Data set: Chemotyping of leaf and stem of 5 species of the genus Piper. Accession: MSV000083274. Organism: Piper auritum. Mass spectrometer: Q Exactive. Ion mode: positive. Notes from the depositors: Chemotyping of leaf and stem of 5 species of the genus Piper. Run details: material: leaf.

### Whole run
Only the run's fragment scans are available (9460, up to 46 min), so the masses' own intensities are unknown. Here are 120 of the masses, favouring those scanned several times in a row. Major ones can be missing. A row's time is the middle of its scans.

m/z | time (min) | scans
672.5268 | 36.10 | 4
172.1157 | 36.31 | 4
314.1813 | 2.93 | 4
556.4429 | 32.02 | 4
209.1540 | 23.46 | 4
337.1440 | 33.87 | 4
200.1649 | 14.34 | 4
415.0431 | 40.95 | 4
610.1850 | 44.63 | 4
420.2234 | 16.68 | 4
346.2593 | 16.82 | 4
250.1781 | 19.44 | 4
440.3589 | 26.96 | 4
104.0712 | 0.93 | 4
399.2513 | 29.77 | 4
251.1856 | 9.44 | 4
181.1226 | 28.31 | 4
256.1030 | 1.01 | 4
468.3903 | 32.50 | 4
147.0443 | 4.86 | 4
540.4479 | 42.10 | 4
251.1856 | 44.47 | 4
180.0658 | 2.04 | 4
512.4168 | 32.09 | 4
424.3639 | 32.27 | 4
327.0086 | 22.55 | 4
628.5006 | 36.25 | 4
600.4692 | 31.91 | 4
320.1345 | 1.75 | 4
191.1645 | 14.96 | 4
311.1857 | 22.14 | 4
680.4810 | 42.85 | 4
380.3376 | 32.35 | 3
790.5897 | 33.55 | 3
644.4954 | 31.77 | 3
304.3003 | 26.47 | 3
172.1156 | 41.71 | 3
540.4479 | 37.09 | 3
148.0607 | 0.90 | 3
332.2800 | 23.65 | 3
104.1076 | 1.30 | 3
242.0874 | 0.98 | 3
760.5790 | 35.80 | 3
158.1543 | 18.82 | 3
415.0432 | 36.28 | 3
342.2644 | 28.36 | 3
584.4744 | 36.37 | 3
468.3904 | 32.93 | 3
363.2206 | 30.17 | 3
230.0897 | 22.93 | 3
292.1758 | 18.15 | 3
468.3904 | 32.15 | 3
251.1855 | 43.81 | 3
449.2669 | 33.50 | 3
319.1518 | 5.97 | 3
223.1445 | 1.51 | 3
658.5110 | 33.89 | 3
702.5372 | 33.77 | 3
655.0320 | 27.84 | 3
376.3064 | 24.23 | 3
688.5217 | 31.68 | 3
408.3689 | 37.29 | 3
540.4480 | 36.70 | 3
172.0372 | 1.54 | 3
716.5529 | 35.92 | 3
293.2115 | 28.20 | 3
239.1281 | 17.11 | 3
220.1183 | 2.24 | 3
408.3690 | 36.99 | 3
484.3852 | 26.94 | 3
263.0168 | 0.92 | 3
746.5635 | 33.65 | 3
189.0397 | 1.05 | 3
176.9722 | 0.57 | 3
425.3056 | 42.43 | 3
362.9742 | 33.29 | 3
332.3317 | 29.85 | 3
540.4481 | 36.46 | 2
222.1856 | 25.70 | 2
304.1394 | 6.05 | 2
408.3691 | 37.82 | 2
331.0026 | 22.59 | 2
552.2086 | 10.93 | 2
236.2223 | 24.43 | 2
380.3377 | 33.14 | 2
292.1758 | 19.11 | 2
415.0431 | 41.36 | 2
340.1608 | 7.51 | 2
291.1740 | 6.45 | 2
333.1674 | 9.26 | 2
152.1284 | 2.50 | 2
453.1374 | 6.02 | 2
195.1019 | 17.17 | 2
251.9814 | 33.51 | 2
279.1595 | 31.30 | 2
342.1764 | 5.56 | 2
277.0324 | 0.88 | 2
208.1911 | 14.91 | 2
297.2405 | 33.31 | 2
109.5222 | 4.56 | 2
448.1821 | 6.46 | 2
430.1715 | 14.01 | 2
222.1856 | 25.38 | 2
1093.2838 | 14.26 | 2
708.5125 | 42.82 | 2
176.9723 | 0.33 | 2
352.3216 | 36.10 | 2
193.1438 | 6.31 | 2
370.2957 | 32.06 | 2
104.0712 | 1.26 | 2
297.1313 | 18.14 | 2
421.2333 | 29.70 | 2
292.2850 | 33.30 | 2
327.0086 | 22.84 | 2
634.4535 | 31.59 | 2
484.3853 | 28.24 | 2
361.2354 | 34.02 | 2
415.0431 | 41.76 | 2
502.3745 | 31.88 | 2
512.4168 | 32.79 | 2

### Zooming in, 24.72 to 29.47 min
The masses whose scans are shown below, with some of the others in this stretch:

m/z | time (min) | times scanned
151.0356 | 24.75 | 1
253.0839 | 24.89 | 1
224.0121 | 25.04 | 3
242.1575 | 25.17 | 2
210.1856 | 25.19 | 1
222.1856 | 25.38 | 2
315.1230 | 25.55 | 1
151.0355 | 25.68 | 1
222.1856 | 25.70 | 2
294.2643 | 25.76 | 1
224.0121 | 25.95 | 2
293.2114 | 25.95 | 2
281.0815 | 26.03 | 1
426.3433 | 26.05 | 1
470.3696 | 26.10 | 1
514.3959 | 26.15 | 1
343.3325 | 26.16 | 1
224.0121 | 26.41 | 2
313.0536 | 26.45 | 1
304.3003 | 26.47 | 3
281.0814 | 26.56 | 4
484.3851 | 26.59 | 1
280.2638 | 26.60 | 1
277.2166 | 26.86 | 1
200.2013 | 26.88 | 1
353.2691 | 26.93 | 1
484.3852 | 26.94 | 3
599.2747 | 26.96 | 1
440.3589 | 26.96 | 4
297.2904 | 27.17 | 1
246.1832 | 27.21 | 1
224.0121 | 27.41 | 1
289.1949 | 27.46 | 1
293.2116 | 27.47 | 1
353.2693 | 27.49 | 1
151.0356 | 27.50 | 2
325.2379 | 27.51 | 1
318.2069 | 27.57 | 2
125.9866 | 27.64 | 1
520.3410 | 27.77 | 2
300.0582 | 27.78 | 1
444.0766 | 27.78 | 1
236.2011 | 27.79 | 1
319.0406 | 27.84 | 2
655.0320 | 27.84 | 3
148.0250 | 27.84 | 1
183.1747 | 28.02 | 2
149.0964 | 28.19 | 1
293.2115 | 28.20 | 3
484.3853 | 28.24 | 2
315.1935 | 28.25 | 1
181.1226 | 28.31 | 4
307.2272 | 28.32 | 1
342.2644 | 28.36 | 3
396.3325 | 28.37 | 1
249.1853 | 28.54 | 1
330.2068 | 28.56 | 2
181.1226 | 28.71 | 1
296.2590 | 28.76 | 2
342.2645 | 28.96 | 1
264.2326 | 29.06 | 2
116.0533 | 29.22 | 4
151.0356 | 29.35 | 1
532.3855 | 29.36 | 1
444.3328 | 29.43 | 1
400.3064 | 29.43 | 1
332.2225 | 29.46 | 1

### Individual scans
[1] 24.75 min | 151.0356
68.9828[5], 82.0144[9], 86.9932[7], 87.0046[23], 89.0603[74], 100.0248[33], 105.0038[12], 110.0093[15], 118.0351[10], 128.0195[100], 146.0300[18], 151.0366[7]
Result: Probably not a sample metabolite as such: magnesium adduct ion, MgC5H7N2O2+.

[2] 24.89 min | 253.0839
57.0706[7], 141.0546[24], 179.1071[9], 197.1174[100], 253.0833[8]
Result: Composition C14H14NaO3+; not identified further. This ion alone may not settle the call. Some main peaks are unassigned, so the spectrum may be mixed.

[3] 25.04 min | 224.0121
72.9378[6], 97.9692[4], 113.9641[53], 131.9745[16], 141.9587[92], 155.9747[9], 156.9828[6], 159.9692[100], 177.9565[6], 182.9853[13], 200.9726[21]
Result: Reads as inorganic or metal-containing ion.

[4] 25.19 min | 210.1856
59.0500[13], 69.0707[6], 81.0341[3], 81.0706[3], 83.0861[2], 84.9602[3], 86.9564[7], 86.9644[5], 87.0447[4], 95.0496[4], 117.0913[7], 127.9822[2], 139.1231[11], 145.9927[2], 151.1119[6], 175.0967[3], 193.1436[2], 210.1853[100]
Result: [M+H]+ of C13H23NO; a weak lead is N-propyldeca-2,4-dienamide, CCCCCC=CC=CC(=O)NCCC or something close to it.

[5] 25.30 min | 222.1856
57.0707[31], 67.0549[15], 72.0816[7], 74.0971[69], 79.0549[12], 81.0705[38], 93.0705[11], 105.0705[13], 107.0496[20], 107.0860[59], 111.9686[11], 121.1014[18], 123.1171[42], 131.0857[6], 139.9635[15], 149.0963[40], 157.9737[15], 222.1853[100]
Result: C14H24NO+; most likely C14H23NO as [M+H]+. No structure assigned.
Assigned peaks:
- 57.0707 = C4H9+ (loss of C10H15NO)
- 67.0549 = C5H7+ (loss of C9H17NO)
- 72.0816 = C4H10N+ (loss of C10H14O)
- 74.0971 = C4H12N+ (loss of C10H12O)
- 79.0549 = C6H7+ (loss of C8H17NO)
- 81.0705 = C6H9+ (loss of C8H15NO)
- 93.0705 = C7H9+ (loss of C7H15NO)
- 105.0705 = C8H9+ (loss of C6H15NO)
- 107.0496 = C7H7O+ (loss of C7H17N)
- 107.0860 = C8H11+ (loss of C6H13NO)
- 121.1014 = C9H13+ (loss of C5H11NO)
- 123.1171 = C9H15+ (loss of C5H9NO)
- 149.0963 = C10H13O+ (loss of C4H11N)
- 222.1853 = C14H24NO+ precursor

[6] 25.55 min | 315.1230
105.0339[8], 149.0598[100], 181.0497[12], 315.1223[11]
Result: Tentatively Diethylene glycol dibenzoate, O=C(OCCOCCOC(=O)c1ccccc1)c1ccccc1 (C18H18O5, [M+H]+).
Chance of each structure for C18H18O5 [M+H]+:
- 0.51 Diethylene glycol dibenzoate, O=C(OCCOCCOC(=O)c1ccccc1)c1ccccc1
- 0.49 none of these
Assigned peaks:
- 105.0339 = C7H5O+
- 149.0598 = C9H9O2+ (loss of C9H10O3)
- 181.0497 = C9H9O4+ (loss of C9H10O)
- 315.1223 = C18H19O5+ precursor

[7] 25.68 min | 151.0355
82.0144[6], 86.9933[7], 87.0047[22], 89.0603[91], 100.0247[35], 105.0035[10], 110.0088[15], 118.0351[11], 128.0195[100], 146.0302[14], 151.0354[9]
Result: Probably not a sample metabolite as such: magnesium adduct ion, MgC5H7N2O2+.

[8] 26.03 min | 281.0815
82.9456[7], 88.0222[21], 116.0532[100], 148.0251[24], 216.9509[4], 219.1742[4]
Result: [M+H]+ of C10H20N2OS3; a weak lead is S-(diethylcarbamothioylsulfanyl) N,N-diethylcarbamothioate, CCN(CC)C(=O)SSC(=S)N(CC)CC or something close to it.
Chance of each structure for C10H20N2OS3 [M+H]+:
- 0.42 S-(diethylcarbamothioylsulfanyl) N,N-diethylcarbamothioate, CCN(CC)C(=O)SSC(=S)N(CC)CC
- 0.58 none of these
Assigned peaks:
- 88.0222 = C3H6NS+ (loss of C7H15NOS2)
- 116.0532 = C5H10NS+ (loss of C5H11NOS2)
- 148.0251 = C5H10NS2+ (loss of C5H11NOS)

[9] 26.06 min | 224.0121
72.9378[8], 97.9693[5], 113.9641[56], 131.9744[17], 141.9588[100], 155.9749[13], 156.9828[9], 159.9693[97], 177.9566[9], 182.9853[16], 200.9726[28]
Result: Reads as inorganic or metal-containing ion.

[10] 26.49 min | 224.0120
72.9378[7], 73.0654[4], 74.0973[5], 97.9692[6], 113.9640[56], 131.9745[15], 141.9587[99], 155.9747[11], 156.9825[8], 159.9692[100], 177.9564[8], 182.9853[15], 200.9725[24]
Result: Reads as inorganic or metal-containing ion.

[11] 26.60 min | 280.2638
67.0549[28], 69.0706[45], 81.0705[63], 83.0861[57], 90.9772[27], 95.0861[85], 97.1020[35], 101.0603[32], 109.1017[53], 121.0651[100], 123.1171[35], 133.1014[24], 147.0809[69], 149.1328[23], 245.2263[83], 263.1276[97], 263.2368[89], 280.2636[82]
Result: Tentatively the lipid FA 18:2 amide (C18H33NO, [M+H]+).
Assigned peaks:
- 67.0549 = C5H7+
- 69.0706 = C5H9+
- 81.0705 = C6H9+ (loss of C12H25NO)
- 83.0861 = C6H11+ (loss of C12H23NO)
- 95.0861 = C7H11+ (loss of C11H23NO)
- 97.1020 = C7H13+ (loss of C11H21NO)
- 109.1017 = C8H13+ (loss of C10H21NO)
- 121.0651 = C8H9O+
- 123.1171 = C9H15+ (loss of C9H19NO)
- 133.1014 = C10H13+
- 149.1328 = C11H17+ (loss of C7H17NO)
- 245.2263 = C18H29+ (loss of H2O + NH3)
- 263.2368 = C18H31O+ (loss of NH3)
- 280.2636 = C18H34NO+ precursor

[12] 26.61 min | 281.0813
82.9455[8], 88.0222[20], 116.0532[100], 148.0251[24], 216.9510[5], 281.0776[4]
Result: [M+H]+ of C10H20N2OS3; a weak lead is S-(diethylcarbamothioylsulfanyl) N,N-diethylcarbamothioate, CCN(CC)C(=O)SSC(=S)N(CC)CC or something close to it.
Chance of each structure for C10H20N2OS3 [M+H]+:
- 0.42 S-(diethylcarbamothioylsulfanyl) N,N-diethylcarbamothioate, CCN(CC)C(=O)SSC(=S)N(CC)CC
- 0.58 none of these
Assigned peaks:
- 88.0222 = C3H6NS+ (loss of C7H15NOS2)
- 116.0532 = C5H10NS+ (loss of C5H11NOS2)
- 148.0251 = C5H10NS2+ (loss of C5H11NOS)

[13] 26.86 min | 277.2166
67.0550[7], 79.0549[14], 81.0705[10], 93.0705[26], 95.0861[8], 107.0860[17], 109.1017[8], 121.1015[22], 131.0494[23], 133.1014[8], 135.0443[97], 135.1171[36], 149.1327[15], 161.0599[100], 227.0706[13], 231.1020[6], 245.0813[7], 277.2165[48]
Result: Composition C18H29O2+; not identified further.
Assigned peaks:
- 67.0550 = C5H7+
- 79.0549 = C6H7+ (loss of C12H22O2)
- 81.0705 = C6H9+ (loss of C12H20O2)
- 93.0705 = C7H9+ (loss of C11H20O2)
- 95.0861 = C7H11+ (loss of C11H18O2)
- 107.0860 = C8H11+ (loss of C10H18O2)
- 109.1017 = C8H13+ (loss of C10H16O2)
- 121.1015 = C9H13+ (loss of C9H16O2)
- 131.0494 = C9H7O+
- 133.1014 = C10H13+ (loss of C8H16O2)
- 135.0443 = C8H7O2+ (loss of C10H22)
- 135.1171 = C10H15+ (loss of C8H14O2)
- 149.1327 = C11H17+ (loss of C7H12O2)
- 277.2165 = C18H29O2+ precursor

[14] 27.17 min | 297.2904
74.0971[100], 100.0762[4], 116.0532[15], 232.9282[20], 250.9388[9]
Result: Ion formula probably C18H37N2O+. This ion alone may not settle the call.
Assigned peaks:
- 74.0971 = C4H12N+
- 100.0762 = C5H10NO+ (loss of C13H27N)

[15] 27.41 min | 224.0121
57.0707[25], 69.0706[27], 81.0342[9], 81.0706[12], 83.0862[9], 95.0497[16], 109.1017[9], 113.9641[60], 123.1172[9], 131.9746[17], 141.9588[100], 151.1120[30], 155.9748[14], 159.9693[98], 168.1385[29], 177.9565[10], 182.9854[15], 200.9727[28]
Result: Reads as inorganic or metal-containing ion.

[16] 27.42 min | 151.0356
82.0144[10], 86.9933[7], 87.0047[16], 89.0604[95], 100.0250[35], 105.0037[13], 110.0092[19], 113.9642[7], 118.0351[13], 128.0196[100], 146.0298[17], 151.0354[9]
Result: Probably not a sample metabolite as such: magnesium adduct ion, MgC5H7N2O2+.

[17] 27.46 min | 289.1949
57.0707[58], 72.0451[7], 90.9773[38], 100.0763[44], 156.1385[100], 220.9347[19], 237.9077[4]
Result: Small ions: 156.1385 C9H18NO+, 100.0763 C5H10NO+. No formula scored well. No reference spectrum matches.

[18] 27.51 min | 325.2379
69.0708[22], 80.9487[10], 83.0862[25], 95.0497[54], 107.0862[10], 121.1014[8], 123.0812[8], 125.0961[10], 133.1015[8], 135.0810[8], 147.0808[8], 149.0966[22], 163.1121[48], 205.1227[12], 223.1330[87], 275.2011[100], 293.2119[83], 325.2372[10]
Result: C19H33O4+; most likely C19H32O4 as [M+H]+. No structure assigned.
Assigned peaks:
- 69.0708 = C5H9+
- 83.0862 = C6H11+
- 95.0497 = C6H7O+
- 107.0862 = C8H11+
- 121.1014 = C9H13+
- 123.0812 = C8H11O+
- 125.0961 = C8H13O+
- 133.1015 = C10H13+ (loss of C9H20O4)
- 135.0810 = C9H11O+ (loss of C10H22O3)
- 147.0808 = C10H11O+
- 149.0966 = C10H13O+ (loss of C9H20O3)
- 163.1121 = C11H15O+ (loss of C8H18O3)
- 223.1330 = C13H19O3+ (loss of C6H14O)
- 275.2011 = C18H27O2+
- 293.2119 = C18H29O3+ (loss of CH4O)
- 325.2372 = C19H33O4+ precursor

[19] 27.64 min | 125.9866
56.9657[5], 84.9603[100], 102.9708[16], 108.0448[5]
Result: Probably not a sample metabolite as such: calcium adduct ion, CaC3H4NO2+.

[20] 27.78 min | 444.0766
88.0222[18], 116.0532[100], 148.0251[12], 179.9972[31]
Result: No formula scored well. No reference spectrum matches.

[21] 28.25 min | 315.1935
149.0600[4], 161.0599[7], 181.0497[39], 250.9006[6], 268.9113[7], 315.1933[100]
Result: Composition C18H28NaO3+; not identified further. This ion alone may not settle the call.

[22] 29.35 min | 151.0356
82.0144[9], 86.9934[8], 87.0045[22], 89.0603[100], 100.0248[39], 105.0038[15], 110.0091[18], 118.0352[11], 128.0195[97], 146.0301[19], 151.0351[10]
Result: Probably not a sample metabolite as such: magnesium adduct ion, MgC5H7N2O2+.

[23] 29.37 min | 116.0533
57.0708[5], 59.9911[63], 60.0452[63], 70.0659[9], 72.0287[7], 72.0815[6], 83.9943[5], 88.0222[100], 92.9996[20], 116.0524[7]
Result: Tentatively Butyl isothiocyanate, CCCCN=C=S (C5H9NS, [M+H]+).
Chance of each structure for C5H9NS [M+H]+:
- 0.57 Butyl isothiocyanate, CCCCN=C=S
- 0.07 2-isothiocyanatobutane, CCC(C)N=C=S
- 0.03 Isobutyl isothiocyanate, CC(C)CN=C=S
- 0.33 none of these
Assigned peaks:
- 57.0708 = C4H9+ (loss of CHNS)
- 59.9911 = CH2NS+ (loss of C4H8)
- 70.0659 = C4H8N+ (loss of CH2S)
- 72.0815 = C4H10N+ (loss of CS)
- 88.0222 = C3H6NS+ (loss of C2H4)
- 116.0524 = C5H10NS+ precursor

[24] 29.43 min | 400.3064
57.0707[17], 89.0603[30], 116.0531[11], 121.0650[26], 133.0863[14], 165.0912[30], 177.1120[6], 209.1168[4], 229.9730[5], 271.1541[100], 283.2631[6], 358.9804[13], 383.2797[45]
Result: Tentatively Triton X-45(n=4), CC(C)(C)CC(C)(C)c1ccc(OCCOCCOCCOCCO)cc1 (C22H38O5, [M+NH4]+).
Chance of each structure for C22H38O5 [M+NH4]+:
- 0.68 Triton X-45(n=4), CC(C)(C)CC(C)(C)c1ccc(OCCOCCOCCOCCO)cc1
- 0.03 CCCCCC(C)(C)c1ccc(OCCOCCOCCOCCO)cc1
- 0.29 none of these
Assigned peaks:
- 57.0707 = C4H9+
- 121.0650 = C8H9O+
- 165.0912 = C10H13O2+
- 209.1168 = C12H17O3+
- 271.1541 = C14H23O5+ (loss of C8H19N)
- 283.2631 = C18H35O2+ (loss of C4H7NO3)
- 383.2797 = C22H39O5+ (loss of NH3)

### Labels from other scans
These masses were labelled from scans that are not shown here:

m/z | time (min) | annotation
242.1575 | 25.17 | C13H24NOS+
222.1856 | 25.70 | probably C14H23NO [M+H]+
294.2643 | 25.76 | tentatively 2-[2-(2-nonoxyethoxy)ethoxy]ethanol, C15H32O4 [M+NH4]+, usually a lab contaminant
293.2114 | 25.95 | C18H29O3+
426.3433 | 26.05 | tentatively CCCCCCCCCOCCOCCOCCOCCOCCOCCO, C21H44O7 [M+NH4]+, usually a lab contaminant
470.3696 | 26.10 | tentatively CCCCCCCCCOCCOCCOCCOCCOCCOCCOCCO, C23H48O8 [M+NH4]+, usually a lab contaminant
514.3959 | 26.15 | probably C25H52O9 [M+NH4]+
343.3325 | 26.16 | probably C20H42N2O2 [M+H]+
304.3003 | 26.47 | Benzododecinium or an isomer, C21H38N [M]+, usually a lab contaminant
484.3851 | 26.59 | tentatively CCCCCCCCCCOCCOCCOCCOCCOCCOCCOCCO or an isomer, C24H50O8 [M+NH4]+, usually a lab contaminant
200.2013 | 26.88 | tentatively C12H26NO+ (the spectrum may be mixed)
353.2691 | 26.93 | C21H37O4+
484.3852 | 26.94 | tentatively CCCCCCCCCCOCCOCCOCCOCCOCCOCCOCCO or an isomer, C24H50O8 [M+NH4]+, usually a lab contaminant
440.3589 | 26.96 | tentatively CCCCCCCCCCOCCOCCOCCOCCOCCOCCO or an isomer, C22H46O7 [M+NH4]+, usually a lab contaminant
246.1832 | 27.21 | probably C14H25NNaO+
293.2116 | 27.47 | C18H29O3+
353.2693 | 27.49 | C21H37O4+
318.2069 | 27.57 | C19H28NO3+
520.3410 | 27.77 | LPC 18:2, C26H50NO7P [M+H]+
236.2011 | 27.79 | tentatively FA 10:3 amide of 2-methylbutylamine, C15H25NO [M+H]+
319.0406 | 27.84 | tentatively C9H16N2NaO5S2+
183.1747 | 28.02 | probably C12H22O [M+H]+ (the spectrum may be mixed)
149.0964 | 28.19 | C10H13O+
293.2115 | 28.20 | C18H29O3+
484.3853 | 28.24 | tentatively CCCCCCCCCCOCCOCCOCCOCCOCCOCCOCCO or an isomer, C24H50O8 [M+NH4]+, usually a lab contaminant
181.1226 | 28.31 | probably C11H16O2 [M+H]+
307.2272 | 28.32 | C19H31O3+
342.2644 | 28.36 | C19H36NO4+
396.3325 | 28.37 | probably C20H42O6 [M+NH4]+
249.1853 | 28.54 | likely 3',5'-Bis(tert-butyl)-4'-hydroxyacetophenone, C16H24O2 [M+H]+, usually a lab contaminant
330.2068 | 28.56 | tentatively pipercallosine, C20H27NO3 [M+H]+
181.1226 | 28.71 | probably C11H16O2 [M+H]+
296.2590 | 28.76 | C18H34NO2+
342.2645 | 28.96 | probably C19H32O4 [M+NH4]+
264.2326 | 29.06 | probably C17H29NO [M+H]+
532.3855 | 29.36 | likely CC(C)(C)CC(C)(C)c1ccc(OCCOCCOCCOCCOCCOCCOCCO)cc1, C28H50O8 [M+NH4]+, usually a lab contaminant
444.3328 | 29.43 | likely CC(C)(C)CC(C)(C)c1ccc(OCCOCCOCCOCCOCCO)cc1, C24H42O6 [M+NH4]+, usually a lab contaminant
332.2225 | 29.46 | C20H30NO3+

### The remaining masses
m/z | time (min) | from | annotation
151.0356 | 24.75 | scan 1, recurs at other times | probably a magnesium adduct ion (perhaps background, or a peak's tail)
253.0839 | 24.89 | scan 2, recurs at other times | probably C14H14NaO3+ (the spectrum may be mixed) (perhaps background, or a peak's tail)
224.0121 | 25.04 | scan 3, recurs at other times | probably an inorganic or metal-containing ion (perhaps background, or a peak's tail)
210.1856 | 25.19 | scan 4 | tentatively N-propyldeca-2,4-dienamide or an isomer, C13H23NO [M+H]+
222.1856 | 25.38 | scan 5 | probably C14H23NO [M+H]+
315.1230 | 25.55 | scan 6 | tentatively Diethylene glycol dibenzoate, C18H18O5 [M+H]+, usually a lab contaminant
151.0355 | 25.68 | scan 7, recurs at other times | probably a magnesium adduct ion (perhaps background, or a peak's tail)
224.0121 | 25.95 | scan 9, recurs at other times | probably an inorganic or metal-containing ion (perhaps background, or a peak's tail)
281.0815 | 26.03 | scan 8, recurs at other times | tentatively S-(diethylcarbamothioylsulfanyl) N,N-diethylcarbamothioate or an isomer, C10H20N2OS3 [M+H]+, usually a lab contaminant (perhaps background, or a peak's tail)
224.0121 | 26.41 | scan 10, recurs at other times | probably an inorganic or metal-containing ion (perhaps background, or a peak's tail)
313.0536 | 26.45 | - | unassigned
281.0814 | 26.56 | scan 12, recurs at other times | tentatively S-(diethylcarbamothioylsulfanyl) N,N-diethylcarbamothioate or an isomer, C10H20N2OS3 [M+H]+, usually a lab contaminant (perhaps background, or a peak's tail)
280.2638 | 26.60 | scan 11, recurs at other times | tentatively FA 18:2 amide, C18H33NO [M+H]+ (perhaps background, or a peak's tail)
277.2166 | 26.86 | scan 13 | C18H29O2+
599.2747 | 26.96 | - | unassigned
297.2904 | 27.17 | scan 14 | tentatively C18H37N2O+
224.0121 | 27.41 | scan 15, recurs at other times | probably an inorganic or metal-containing ion (perhaps background, or a peak's tail)
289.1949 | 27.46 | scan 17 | unassigned
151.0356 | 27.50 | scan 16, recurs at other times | probably a magnesium adduct ion (perhaps background, or a peak's tail)
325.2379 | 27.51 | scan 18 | probably C19H32O4 [M+H]+
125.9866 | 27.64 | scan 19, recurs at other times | probably a calcium adduct ion (perhaps background, or a peak's tail)
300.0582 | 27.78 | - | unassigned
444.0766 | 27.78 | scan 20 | unassigned
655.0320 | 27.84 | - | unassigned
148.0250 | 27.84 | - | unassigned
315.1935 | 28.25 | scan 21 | probably C18H28NaO3+
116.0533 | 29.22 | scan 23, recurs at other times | tentatively Butyl isothiocyanate, C5H9NS [M+H]+ (perhaps background, or a peak's tail)
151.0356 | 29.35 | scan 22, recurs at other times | probably a magnesium adduct ion (perhaps background, or a peak's tail)
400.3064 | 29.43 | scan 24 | tentatively Triton X-45(n=4), C22H38O5 [M+NH4]+, usually a lab contaminant